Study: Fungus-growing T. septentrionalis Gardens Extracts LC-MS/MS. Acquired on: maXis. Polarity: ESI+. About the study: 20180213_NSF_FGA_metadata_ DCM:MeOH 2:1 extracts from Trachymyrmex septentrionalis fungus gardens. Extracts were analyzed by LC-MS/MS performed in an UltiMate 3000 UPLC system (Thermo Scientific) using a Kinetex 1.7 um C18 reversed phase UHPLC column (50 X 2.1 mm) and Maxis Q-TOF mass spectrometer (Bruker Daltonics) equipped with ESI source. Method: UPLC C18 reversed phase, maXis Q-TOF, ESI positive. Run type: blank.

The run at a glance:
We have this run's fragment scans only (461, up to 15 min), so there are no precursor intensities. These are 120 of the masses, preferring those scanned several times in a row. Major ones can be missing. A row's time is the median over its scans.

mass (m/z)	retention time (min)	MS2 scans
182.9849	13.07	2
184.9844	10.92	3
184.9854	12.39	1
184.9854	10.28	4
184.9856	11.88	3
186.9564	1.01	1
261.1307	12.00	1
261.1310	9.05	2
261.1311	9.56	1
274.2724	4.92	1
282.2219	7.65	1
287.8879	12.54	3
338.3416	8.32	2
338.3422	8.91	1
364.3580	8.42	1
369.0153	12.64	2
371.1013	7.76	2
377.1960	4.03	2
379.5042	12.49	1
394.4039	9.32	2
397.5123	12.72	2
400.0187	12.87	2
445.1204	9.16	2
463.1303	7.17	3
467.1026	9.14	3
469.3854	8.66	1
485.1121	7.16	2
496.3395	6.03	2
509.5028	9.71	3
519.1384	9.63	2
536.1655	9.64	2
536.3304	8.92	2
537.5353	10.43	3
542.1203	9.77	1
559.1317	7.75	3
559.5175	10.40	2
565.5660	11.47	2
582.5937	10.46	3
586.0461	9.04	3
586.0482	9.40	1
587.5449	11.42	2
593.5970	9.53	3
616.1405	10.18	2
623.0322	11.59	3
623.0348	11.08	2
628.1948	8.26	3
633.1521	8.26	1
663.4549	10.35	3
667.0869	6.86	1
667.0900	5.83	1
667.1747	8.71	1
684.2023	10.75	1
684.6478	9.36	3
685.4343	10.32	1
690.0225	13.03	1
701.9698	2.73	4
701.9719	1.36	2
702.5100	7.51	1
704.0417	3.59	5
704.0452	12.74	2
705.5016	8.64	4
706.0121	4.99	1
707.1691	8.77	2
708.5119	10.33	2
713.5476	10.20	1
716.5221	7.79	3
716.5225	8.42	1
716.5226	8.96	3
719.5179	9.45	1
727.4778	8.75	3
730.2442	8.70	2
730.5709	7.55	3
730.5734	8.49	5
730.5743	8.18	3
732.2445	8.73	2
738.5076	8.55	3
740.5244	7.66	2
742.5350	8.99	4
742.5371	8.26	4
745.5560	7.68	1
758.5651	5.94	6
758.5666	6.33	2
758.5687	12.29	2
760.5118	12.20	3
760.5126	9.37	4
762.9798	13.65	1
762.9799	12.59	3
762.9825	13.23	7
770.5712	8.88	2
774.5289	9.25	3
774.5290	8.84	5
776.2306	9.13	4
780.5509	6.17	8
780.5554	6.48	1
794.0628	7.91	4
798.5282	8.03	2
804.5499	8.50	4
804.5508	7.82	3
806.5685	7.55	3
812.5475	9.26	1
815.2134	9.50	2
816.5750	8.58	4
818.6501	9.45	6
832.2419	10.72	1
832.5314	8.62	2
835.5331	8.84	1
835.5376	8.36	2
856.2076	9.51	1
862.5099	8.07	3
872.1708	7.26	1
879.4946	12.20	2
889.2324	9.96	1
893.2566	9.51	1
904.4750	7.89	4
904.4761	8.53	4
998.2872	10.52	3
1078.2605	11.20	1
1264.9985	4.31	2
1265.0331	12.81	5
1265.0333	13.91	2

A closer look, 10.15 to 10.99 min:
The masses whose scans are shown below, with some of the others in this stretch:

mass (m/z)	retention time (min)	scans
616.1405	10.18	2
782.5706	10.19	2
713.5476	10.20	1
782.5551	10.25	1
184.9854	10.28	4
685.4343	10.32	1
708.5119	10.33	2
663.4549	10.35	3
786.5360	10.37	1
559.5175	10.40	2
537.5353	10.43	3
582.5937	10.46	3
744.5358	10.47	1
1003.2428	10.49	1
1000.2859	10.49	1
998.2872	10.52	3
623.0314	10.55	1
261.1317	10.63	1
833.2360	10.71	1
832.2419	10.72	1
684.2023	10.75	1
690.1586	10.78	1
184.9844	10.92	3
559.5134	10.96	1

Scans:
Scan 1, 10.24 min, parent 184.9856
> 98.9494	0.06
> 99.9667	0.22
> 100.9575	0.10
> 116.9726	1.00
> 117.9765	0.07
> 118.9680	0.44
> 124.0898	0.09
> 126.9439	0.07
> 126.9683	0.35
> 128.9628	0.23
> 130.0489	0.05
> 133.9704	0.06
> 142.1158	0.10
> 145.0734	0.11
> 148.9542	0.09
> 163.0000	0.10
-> Reads as inorganic or metal-containing ion.

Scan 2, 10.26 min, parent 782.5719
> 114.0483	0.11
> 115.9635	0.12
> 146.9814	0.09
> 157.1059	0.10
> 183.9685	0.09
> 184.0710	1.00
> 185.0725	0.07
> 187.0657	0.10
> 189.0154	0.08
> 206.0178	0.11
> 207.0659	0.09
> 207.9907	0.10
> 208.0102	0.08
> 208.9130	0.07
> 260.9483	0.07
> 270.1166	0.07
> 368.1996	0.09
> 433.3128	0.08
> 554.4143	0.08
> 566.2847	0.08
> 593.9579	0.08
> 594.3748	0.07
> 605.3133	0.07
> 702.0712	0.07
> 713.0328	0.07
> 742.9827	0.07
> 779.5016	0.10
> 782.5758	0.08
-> Best ion formula, uncertain: C44H81NO8P+.

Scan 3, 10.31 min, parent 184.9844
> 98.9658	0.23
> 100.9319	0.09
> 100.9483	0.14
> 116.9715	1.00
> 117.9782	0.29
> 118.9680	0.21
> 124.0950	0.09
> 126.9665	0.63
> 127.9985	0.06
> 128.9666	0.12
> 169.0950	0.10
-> Reads as inorganic or metal-containing ion.

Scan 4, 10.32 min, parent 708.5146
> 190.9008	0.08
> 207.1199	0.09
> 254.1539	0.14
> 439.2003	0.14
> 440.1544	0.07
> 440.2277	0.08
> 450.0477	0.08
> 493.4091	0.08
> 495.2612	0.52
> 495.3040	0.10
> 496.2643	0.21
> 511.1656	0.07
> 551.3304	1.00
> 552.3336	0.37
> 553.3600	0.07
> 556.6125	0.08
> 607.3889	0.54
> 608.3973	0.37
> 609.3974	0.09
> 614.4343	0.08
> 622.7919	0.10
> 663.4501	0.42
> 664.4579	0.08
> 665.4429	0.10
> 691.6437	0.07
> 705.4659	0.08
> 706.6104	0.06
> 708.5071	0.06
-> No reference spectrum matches. Tentative formulas, best first: C37H75NO9P+ 0.31.

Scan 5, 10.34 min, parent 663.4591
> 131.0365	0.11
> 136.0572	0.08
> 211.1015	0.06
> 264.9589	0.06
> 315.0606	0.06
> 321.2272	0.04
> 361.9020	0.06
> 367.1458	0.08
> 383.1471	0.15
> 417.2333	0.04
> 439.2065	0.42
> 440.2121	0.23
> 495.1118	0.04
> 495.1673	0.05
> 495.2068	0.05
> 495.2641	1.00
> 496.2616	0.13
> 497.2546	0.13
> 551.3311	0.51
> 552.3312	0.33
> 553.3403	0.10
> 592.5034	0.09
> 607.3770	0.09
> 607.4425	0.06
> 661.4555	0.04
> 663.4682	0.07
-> Likely Tris(2,4-di-tert-butylphenyl)phosphate, CC(C)(C)c1ccc(OP(=O)(Oc2ccc(C(C)(C)C)cc2C(C)(C)C)Oc2ccc(C(C)(C)C)cc2C(C)(C)C)c(C(C)(C)C)c1 (C42H63O4P, [M+H]+). Likely class: Organic phosphoric acids and derivatives.
Possible structures for C42H63O4P [M+H]+ (probability): Tris(2,4-di-tert-butylphenyl)phosphate, CC(C)(C)c1ccc(OP(=O)(Oc2ccc(C(C)(C)C)cc2C(C)(C)C)Oc2ccc(C(C)(C)C)cc2C(C)(C)C)c(C(C)(C)C)c1 0.79; other 0.21
Assigned peaks: 367.1458 C22H24O3P+; 439.2065 C26H32O4P+; 440.2121 C26H33O4P+•; 495.2641 C30H40O4P+; 551.3311 C34H48O4P+; 553.3403 C34H50O4P+

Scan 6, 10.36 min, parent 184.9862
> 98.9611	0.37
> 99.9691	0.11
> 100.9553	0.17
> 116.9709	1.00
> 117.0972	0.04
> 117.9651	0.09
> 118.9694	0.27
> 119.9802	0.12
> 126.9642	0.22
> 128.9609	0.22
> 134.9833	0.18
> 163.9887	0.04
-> Reads as inorganic or metal-containing ion.

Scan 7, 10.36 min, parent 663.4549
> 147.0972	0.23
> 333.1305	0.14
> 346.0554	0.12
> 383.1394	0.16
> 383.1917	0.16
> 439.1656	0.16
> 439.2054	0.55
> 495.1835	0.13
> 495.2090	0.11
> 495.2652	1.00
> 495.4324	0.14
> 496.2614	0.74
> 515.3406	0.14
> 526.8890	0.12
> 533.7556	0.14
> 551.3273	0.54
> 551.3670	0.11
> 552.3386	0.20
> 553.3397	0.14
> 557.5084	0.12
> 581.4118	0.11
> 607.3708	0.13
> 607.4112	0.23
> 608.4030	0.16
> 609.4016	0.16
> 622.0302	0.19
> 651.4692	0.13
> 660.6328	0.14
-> Ion C42H64O4P+, likely [M+H]+ of C42H63O4P; structure open.

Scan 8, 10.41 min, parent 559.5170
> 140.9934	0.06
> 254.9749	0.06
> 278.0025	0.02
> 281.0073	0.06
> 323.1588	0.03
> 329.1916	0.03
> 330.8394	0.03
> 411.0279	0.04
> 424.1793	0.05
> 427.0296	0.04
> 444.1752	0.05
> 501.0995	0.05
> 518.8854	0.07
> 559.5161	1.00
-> Best ion formula, uncertain: C34H68N2NaO2+. Another ion of the same compound would help confirm this.

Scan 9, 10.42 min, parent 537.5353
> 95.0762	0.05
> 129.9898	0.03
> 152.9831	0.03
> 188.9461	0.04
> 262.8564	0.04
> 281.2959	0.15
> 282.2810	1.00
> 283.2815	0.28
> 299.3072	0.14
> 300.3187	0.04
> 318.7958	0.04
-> Tentatively N-[2-(hexadecanoylamino)ethyl]hexadecanamide, CCCCCCCCCCCCCCCC(=O)NCCNC(=O)CCCCCCCCCCCCCCC or a related isomer (C34H68N2O2, [M+H]+).
Assigned peaks: 281.2959 C18H37N2+; 282.2810 C18H36NO+; 299.3072 C18H39N2O+

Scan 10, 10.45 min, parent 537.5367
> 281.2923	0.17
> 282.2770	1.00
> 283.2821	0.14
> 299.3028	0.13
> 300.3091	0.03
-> Composition C34H69N2O2+; not identified further. A better scan would help confirm this.

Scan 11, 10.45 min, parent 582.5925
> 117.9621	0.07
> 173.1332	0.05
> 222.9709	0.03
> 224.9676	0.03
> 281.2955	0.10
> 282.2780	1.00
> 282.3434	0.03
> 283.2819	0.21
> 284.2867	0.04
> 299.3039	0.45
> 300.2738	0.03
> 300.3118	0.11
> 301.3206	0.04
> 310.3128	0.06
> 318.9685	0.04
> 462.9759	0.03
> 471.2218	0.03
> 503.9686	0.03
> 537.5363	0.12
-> Tentatively N-[2-(hexadecanoylamino)ethyl]octadecanamide, CCCCCCCCCCCCCCCCCC(=O)NCCNC(=O)CCCCCCCCCCCCCCC or a related isomer (C36H72N2O2, [M+NH4]+).
Assigned peaks: 173.1332 C13H17+; 281.2955 C18H37N2+; 282.2780 C18H36NO+; 299.3039 C18H39N2O+; 310.3128 C20H40NO+; 537.5363 C34H69N2O2+

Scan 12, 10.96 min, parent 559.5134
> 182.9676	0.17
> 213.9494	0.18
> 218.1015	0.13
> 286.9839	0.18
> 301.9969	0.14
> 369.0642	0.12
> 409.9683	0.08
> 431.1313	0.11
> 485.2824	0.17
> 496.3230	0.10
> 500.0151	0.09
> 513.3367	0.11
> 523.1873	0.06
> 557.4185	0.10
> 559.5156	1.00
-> Best ion formula, uncertain: C34H68N2NaO2+. Another ion of the same compound would help confirm this.

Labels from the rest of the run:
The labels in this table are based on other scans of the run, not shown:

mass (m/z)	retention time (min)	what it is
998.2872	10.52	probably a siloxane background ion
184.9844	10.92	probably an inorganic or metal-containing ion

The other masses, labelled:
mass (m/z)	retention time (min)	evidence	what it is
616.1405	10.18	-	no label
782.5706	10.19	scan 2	tentatively C44H81NO8P+
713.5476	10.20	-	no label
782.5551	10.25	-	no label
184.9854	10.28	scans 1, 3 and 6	probably an inorganic or metal-containing ion
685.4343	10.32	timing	probably [M+Na]+ of the molecule that gives 663.4549 (likely Tris(2,4-di-tert-butylphenyl)phosphate), usually a lab contaminant
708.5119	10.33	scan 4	no label
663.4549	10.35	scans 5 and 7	likely Tris(2,4-di-tert-butylphenyl)phosphate, C42H63O4P [M+H]+, usually a lab contaminant
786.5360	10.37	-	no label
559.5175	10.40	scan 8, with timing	probably [M+Na]+ of the molecule that gives 537.5353 (tentatively N-[2-(hexadecanoylamino)ethyl]hexadecanamide or an isomer), usually a lab contaminant
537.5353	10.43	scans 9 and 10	tentatively N-[2-(hexadecanoylamino)ethyl]hexadecanamide or an isomer, C34H68N2O2 [M+H]+, usually a lab contaminant
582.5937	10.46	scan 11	tentatively N-[2-(hexadecanoylamino)ethyl]octadecanamide or an isomer, C36H72N2O2 [M+NH4]+, usually a lab contaminant
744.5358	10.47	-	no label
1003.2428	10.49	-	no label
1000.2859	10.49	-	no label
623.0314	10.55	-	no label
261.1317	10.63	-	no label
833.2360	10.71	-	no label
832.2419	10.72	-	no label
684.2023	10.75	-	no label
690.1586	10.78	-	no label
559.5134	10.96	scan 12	tentatively C34H68N2NaO2+

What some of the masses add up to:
- At 10.35 min, 2 masses probably come from one molecule, likely Tris(2,4-di-tert-butylphenyl)phosphate (C42H63O4P), usually a lab contaminant: 663.4549 [M+H]+ and 685.4343 [M+Na]+.
- At 10.43 min, 2 masses probably come from one molecule, tentatively N-[2-(hexadecanoylamino)ethyl]hexadecanamide or an isomer (C34H68N2O2), usually a lab contaminant: 537.5353 [M+H]+ and 559.5175 [M+Na]+.